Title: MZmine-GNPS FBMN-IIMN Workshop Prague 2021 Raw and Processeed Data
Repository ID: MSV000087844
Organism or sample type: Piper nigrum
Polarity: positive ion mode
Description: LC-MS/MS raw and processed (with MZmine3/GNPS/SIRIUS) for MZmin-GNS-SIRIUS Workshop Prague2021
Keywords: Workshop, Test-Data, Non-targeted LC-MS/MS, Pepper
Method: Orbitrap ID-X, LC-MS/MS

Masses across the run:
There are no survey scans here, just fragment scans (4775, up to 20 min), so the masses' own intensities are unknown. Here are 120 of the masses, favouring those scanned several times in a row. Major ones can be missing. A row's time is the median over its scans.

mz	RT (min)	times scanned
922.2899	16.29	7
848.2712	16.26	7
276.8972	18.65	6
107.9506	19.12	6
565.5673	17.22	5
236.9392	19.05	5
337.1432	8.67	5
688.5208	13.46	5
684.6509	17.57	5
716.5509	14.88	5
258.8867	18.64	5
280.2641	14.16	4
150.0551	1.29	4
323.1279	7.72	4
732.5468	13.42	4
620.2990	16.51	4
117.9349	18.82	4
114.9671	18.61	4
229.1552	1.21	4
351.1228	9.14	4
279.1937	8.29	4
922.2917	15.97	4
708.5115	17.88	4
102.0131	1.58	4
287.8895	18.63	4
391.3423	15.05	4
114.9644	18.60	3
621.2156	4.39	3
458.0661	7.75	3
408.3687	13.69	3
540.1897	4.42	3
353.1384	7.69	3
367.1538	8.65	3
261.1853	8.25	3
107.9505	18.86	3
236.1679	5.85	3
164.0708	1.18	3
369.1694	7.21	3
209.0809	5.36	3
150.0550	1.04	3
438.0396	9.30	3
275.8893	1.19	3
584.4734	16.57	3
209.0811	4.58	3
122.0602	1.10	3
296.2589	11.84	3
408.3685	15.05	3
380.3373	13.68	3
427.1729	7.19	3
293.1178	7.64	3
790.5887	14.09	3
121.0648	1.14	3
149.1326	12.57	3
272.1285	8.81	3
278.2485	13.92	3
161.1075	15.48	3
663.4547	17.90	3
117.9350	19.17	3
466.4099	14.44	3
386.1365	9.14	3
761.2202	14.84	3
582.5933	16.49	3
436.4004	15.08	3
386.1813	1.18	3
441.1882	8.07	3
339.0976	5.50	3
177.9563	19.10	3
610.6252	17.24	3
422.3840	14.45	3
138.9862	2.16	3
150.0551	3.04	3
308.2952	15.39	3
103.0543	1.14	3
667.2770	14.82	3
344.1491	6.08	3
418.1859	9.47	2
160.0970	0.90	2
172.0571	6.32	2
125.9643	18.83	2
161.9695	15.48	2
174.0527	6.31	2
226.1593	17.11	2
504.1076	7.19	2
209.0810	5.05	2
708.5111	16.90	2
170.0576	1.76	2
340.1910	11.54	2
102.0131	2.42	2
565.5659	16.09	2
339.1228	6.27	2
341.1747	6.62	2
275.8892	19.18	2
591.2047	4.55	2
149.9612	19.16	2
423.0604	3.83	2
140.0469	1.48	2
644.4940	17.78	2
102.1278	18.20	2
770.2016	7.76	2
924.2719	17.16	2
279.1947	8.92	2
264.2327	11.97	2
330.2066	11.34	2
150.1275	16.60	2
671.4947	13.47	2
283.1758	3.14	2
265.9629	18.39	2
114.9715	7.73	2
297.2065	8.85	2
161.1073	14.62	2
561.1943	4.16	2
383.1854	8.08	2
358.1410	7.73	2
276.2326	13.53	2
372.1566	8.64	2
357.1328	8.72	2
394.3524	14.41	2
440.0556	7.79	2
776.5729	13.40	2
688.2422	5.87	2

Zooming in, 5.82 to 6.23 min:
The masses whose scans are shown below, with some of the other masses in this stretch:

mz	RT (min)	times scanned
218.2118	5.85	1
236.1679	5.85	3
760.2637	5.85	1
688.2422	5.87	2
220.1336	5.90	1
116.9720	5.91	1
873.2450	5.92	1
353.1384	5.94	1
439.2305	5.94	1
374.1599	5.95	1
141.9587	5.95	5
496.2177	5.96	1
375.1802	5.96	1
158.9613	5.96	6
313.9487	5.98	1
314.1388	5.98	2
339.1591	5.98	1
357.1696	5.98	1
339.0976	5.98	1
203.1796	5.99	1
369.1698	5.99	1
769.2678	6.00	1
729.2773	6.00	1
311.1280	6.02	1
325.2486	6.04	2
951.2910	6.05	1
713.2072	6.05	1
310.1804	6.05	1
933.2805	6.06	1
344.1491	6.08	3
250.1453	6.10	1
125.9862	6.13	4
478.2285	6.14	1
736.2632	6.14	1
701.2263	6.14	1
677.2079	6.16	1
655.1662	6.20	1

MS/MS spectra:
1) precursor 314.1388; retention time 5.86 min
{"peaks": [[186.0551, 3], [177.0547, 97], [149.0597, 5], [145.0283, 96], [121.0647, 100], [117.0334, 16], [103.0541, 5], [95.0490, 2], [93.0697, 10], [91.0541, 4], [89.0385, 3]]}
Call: [M+H]+ of feruloyltyramine (C18H19NO4); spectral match. COc1cc(C=CC(=O)NCCc2ccc(O)cc2)ccc1O.
Peak assignments: 89.0385 = C7H5+; 91.0541 = C7H7+ benzyl/tropylium; 93.0697 = C7H9+; 95.0490 = C6H7O+ from *c1ccc(O)cc1; 103.0541 = C8H7+; 117.0334 = C8H5O+; 121.0647 = C8H9O+ from *CCc1ccc(O)cc1; 145.0283 = C9H5O2+; 149.0597 = C9H9O2+ from *C=Cc1ccc(O)c(OC)c1; 177.0547 = C10H9O3+ feruloyl acylium

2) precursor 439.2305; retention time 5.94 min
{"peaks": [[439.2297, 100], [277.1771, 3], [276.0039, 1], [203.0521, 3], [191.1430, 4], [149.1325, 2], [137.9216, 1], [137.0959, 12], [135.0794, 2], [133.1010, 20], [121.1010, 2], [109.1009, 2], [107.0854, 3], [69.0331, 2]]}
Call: Ion C21H36NaO8+, likely [M+Na]+ of C21H36O8; structure open. Estimated probability 0.94.
Peak assignments: 69.0331 = C4H5O+; 107.0854 = C8H11+; 109.1009 = C8H13+; 121.1010 = C9H13+; 133.1010 = C10H13+; 135.0794 = C9H11O+; 137.0959 = C9H13O+; 149.1325 = C11H17+; 191.1430 = C13H19O+; 203.0521 = C6H12NaO6+; 277.1771 = C15H26NaO3+; 439.2297 = C21H36NaO8+ (precursor)

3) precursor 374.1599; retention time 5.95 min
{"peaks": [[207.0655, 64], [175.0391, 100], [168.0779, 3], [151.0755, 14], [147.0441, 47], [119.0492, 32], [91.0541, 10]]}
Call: The ion is C20H24NO6+. Estimated probability 1.00. Likely class: Cinnamic acids and derivatives.
Peak assignments: 91.0541 = C7H7+; 119.0492 = C8H7O+; 147.0441 = C9H7O2+; 151.0755 = C9H11O2+; 175.0391 = C10H7O3+; 207.0655 = C11H11O4+

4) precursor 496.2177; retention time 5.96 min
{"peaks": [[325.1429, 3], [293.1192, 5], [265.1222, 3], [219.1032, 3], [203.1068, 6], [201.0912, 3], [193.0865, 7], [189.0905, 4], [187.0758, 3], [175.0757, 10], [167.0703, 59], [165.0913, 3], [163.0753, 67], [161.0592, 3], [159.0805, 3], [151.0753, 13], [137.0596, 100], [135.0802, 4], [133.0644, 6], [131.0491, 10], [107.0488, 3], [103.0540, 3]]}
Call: Ion C24H34NO10+, likely [M+NH4]+ of C24H30O10; structure open. Estimated probability 0.97.
Peak assignments: 131.0491 = C9H7O+; 133.0644 = C9H9O+; 137.0596 = C8H9O2+; 151.0753 = C9H11O2+; 163.0753 = C10H11O2+; 167.0703 = C9H11O3+; 175.0757 = C11H11O2+; 189.0905 = C12H13O2+; 203.1068 = C13H15O2+

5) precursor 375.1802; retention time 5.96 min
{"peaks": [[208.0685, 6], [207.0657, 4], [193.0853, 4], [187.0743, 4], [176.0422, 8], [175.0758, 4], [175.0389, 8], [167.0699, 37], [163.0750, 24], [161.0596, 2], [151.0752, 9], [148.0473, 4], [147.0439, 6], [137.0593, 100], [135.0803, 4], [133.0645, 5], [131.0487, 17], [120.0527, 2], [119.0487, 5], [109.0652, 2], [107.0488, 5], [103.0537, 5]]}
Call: The ion is C21H27O6+. Estimated probability 1.00.
Possible structures (probability): 18% COc1cc(CC(CO)C(CO)Cc2cc(OC)c(O)c(OC)c2)ccc1O as [M+H-H2O]+; 4% COc1cc(CC2COCC2Cc2cc(OC)c(O)c(OC)c2)ccc1O as [M+H]+ (in silico); 78% none of these
Peak assignments: 103.0537 = C8H7+; 107.0488 = C7H7O+; 119.0487 = C8H7O+; 131.0487 = C9H7O+; 133.0645 = C9H9O+; 135.0803 = C9H11O+; 137.0593 = C8H9O2+; 147.0439 = C9H7O2+; 151.0752 = C9H11O2+; 163.0750 = C10H11O2+; 167.0699 = C9H11O3+; 175.0389 = C10H7O3+; 175.0758 = C11H11O2+; 193.0853 = C11H13O3+

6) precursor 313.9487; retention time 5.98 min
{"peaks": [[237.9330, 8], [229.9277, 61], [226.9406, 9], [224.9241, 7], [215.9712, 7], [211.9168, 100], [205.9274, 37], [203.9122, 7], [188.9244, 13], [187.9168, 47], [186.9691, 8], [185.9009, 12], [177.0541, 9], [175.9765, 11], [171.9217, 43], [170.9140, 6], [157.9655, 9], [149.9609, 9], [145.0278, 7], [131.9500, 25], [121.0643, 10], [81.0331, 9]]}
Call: Likely inorganic or metal-containing ion. Estimated probability 0.80.

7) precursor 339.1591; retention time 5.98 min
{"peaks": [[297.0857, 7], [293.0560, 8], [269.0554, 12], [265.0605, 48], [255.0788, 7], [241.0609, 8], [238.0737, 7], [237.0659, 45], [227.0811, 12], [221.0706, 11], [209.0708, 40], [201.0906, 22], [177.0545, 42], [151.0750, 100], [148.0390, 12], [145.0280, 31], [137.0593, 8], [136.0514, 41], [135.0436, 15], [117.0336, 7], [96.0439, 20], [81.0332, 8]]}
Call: Tentative composition C21H23O4+. Estimated probability 0.53.
Peak assignments: 81.0332 = C5H5O+; 117.0336 = C8H5O+; 135.0436 = C8H7O2+; 136.0514 = C8H8O2+•; 137.0593 = C8H9O2+; 145.0280 = C9H5O2+; 151.0750 = C9H11O2+; 177.0545 = C10H9O3+; 201.0906 = C13H13O2+; 255.0788 = C19H11O+

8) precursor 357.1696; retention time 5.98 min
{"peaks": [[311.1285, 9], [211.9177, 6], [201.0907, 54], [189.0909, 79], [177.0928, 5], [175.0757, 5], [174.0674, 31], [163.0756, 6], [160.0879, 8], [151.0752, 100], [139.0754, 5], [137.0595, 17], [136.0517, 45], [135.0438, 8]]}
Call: The ion is C21H25O5+. Estimated probability 1.00.
Peak assignments: 135.0438 = C8H7O2+; 136.0517 = C8H8O2+•; 137.0595 = C8H9O2+; 139.0754 = C8H11O2+; 151.0752 = C9H11O2+; 163.0756 = C10H11O2+; 174.0674 = C11H10O2+•; 175.0757 = C11H11O2+; 189.0909 = C12H13O2+; 201.0907 = C13H13O2+

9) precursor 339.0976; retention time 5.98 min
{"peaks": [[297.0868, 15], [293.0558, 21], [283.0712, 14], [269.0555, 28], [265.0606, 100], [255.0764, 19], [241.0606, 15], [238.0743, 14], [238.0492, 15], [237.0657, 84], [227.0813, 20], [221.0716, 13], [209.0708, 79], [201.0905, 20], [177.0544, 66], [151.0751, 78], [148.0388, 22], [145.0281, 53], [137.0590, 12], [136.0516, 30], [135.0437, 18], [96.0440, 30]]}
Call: Tentative composition C18H15N2O5+. Estimated probability 0.53.
Peak assignments: 96.0440 = C5H6NO+; 135.0437 = C8H7O2+; 136.0516 = C8H8O2+•; 137.0590 = C8H9O2+; 145.0281 = C9H5O2+; 148.0388 = C8H6NO2+; 177.0544 = C10H9O3+; 209.0708 = C13H9N2O+; 227.0813 = C13H11N2O2+; 237.0657 = C14H9N2O2+; 238.0492 = C14H8NO3+; 241.0606 = C13H9N2O3+; 255.0764 = C14H11N2O3+; 265.0606 = C15H9N2O3+; 269.0555 = C14H9N2O4+; 283.0712 = C15H11N2O4+; 293.0558 = C16H9N2O4+; 297.0868 = C16H13N2O4+

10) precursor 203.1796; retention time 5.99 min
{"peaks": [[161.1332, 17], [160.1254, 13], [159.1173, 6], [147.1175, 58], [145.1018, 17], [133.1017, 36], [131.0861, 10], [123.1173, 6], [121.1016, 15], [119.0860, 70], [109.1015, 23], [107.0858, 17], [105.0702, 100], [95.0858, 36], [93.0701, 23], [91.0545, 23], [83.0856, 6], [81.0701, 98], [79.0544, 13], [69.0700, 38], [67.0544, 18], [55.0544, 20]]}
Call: The ion is C15H23+. Estimated probability 1.00.
Peak assignments: 55.0544 = C4H7+; 67.0544 = C5H7+; 69.0700 = C5H9+; 79.0544 = C6H7+; 81.0701 = C6H9+; 83.0856 = C6H11+; 91.0545 = C7H7+; 93.0701 = C7H9+; 95.0858 = C7H11+; 105.0702 = C8H9+; 107.0858 = C8H11+; 109.1015 = C8H13+; 119.0860 = C9H11+; 121.1016 = C9H13+; 123.1173 = C9H15+; 131.0861 = C10H11+; 133.1017 = C10H13+; 159.1173 = C12H15+

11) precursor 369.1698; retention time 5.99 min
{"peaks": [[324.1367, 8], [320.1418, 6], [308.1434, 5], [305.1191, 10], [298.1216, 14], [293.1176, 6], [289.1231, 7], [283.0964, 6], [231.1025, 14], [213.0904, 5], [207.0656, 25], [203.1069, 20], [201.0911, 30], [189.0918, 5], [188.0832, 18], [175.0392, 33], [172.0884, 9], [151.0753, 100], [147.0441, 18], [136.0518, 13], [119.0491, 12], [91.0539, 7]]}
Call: [M+H-H2O]+ of C22H26O6; probably eudesmin, COc1ccc(C2OCC3C(c4ccc(OC)c(OC)c4)OCC23)cc1OC or a near isomer. Estimated probability 0.80.
Possible structures for C22H26O6 [M+H-H2O]+ (probability): 31% eudesmin, COc1ccc(C2OCC3C(c4ccc(OC)c(OC)c4)OCC23)cc1OC; 69% none of these
Peak assignments: 91.0539 = C7H7+; 119.0491 = C8H7O+; 136.0518 = C8H8O2+•; 147.0441 = C9H7O2+; 151.0753 = C9H11O2+; 175.0392 = C10H7O3+; 188.0832 = C12H12O2+•; 201.0911 = C13H13O2+; 203.1069 = C13H15O2+; 207.0656 = C11H11O4+; 213.0904 = C14H13O2+; 283.0964 = C17H15O4+; 293.1176 = C19H17O3+

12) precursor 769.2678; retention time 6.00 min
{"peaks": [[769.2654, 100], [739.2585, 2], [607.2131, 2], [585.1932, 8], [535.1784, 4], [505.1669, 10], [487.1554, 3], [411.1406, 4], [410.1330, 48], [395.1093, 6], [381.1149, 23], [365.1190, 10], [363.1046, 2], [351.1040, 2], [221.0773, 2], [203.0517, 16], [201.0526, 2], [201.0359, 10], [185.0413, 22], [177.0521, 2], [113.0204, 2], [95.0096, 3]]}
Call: Ion C37H46NaO16+, likely [M+Na]+ of C37H46O16; structure open. Estimated probability 0.98. Likely class: Lignan glycosides.
Peak assignments: 95.0096 = C3H4NaO2+; 113.0204 = C3H6NaO3+; 185.0413 = C6H10NaO5+; 201.0359 = C6H10NaO6+; 203.0517 = C6H12NaO6+; 363.1046 = C16H20NaO8+; 365.1190 = C16H22NaO8+; 381.1149 = C16H22NaO9+; 395.1093 = C20H20NaO7+; 410.1330 = C21H23NaO7+•; 411.1406 = C21H24NaO7+; 487.1554 = C23H28NaO10+; 769.2654 = C37H46NaO16+ (precursor)

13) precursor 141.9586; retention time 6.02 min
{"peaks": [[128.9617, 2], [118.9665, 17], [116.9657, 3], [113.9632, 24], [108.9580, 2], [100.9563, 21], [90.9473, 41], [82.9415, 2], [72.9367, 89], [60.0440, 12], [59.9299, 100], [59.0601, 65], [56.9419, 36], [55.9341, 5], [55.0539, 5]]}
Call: Likely inorganic or metal-containing ion. Estimated probability 0.80.

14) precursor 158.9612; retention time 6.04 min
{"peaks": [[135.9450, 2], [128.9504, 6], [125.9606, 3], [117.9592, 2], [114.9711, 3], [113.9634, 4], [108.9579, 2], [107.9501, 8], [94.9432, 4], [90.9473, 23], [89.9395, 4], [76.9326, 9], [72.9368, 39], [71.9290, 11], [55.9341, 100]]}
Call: Likely inorganic or metal-containing ion. Estimated probability 0.80.

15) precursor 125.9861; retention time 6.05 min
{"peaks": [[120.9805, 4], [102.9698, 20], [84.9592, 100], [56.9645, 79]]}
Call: Likely calcium adduct ion: CaC3H4NO2+. Estimated probability 0.65.

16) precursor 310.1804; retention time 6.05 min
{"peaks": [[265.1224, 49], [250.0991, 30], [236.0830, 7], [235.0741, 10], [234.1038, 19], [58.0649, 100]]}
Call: The ion is C20H24NO2+. Estimated probability 1.00.
Peak assignments: 58.0649 = C3H8N+; 234.1038 = C17H14O+•; 250.0991 = C17H14O2+•; 265.1224 = C18H17O2+

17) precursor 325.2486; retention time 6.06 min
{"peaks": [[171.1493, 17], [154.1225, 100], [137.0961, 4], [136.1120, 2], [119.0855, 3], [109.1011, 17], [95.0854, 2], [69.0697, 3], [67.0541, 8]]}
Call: Ion C18H33N2O3+, likely [M+H]+ of C18H32N2O3; structure open. Estimated probability 0.86.
Peak assignments: 67.0541 = C5H7+; 109.1011 = C8H13+; 137.0961 = C9H13O+; 154.1225 = C9H16NO+; 171.1493 = C9H19N2O+

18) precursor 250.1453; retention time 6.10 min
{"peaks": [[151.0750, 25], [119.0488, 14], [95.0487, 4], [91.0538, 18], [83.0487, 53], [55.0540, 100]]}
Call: The ion is C14H20NO3+. Estimated probability 1.00.
Peak assignments: 55.0540 = C4H7+; 83.0487 = C5H7O+; 91.0538 = C7H7+; 95.0487 = C6H7O+; 119.0488 = C8H7O+; 151.0750 = C9H11O2+

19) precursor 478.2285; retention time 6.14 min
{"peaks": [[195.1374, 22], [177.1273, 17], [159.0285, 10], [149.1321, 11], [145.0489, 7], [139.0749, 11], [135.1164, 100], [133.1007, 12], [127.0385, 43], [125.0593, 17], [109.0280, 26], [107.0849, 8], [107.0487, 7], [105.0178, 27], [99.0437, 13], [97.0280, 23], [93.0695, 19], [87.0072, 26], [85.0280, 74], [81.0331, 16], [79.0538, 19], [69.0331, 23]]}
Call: Ion C21H36NO11+, likely [M+NH4]+ of C21H32O11; structure open. Estimated probability 0.99.
Possible structures for C21H32O11 [M+NH4]+ (probability): 12% CCC=CCC1C(CC(=O)O)CCC1OC1OC(COC(=O)CC(=O)O)C(O)C(O)C1O (in silico); 88% none of these
Peak assignments: 69.0331 = C4H5O+; 79.0538 = C6H7+; 81.0331 = C5H5O+; 85.0280 = C4H5O2+; 87.0072 = C3H3O3+; 93.0695 = C7H9+; 97.0280 = C5H5O2+; 99.0437 = C5H7O2+; 105.0178 = C3H5O4+; 107.0487 = C7H7O+; 107.0849 = C8H11+; 109.0280 = C6H5O2+; 125.0593 = C7H9O2+; 127.0385 = C6H7O3+; 133.1007 = C10H13+; 135.1164 = C10H15+; 139.0749 = C8H11O2+; 145.0489 = C6H9O4+; 149.1321 = C11H17+; 159.0285 = C6H7O5+; 177.1273 = C12H17O+; 195.1374 = C12H19O2+

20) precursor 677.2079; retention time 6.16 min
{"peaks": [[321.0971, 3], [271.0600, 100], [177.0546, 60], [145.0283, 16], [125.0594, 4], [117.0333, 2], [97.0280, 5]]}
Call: C32H37O16+ fits the precursor's mass; [M+H]+ of C32H36O16. Structure not assigned.
Peak assignments: 97.0280 = C5H5O2+; 145.0283 = C9H5O2+; 177.0546 = C10H9O3+; 271.0600 = C15H11O5+

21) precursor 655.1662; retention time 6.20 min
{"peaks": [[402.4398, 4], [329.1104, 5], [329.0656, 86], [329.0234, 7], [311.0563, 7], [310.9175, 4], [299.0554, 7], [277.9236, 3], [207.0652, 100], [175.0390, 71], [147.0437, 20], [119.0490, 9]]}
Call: Ion C32H31O15+, likely [M+H]+ of C32H30O15; structure open. Estimated probability 0.99. Likely class: Flavonoids.
Possible structures for C32H30O15 [M+H]+ (probability): 16% COc1cc(C=CC(=O)OC2C(c3c(O)cc4oc(-c5ccc(O)c(O)c5)cc(=O)c4c3O)OC(CO)C(O)C2O)cc(OC)c1O (in silico); 5% COc1cc(C=CC(=O)Oc2cc3oc(-c4ccc(O)c(O)c4)cc(=O)c3c(O)c2C2OC(CO)C(O)C(O)C2O)cc(OC)c1O (in silico); 79% none of these
Peak assignments: 119.0490 = C8H7O+; 147.0437 = C9H7O2+; 175.0390 = C10H7O3+; 207.0652 = C11H11O4+; 329.0656 = C17H13O7+

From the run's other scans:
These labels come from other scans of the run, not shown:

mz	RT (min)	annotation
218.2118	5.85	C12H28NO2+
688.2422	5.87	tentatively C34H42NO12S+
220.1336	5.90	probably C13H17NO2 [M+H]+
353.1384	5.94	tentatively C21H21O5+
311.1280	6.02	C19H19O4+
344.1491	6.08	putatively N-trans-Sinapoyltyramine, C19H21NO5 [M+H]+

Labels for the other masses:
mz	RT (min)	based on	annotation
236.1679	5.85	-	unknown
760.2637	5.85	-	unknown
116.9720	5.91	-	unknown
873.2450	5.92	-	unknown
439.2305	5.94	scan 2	probably C21H36O8 [M+Na]+
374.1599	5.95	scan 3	C20H24NO6+
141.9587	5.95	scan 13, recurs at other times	probably an inorganic or metal-containing ion (perhaps background, or a peak's tail)
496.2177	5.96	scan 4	probably C24H30O10 [M+NH4]+
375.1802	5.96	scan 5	C21H27O6+
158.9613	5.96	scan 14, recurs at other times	probably an inorganic or metal-containing ion (perhaps background, or a peak's tail)
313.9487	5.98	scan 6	probably an inorganic or metal-containing ion
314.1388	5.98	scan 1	putatively feruloyltyramine, C18H19NO4 [M+H]+
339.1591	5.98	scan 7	tentatively C21H23O4+
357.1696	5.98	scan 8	C21H25O5+
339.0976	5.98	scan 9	tentatively C18H15N2O5+
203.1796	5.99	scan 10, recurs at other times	C15H23+ (perhaps background, or a peak's tail)
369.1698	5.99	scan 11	likely eudesmin or an isomer, C22H26O6 [M+H-H2O]+
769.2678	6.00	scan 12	probably C37H46O16 [M+Na]+
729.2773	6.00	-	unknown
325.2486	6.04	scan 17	probably C18H32N2O3 [M+H]+
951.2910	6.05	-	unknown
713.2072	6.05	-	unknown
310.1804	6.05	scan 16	C20H24NO2+
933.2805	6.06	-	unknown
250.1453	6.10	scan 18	C14H20NO3+
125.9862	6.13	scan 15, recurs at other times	probably a calcium adduct ion (perhaps background, or a peak's tail)
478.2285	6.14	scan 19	probably C21H32O11 [M+NH4]+
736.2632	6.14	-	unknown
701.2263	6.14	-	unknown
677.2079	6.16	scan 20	probably C32H36O16 [M+H]+
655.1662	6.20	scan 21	probably C32H30O15 [M+H]+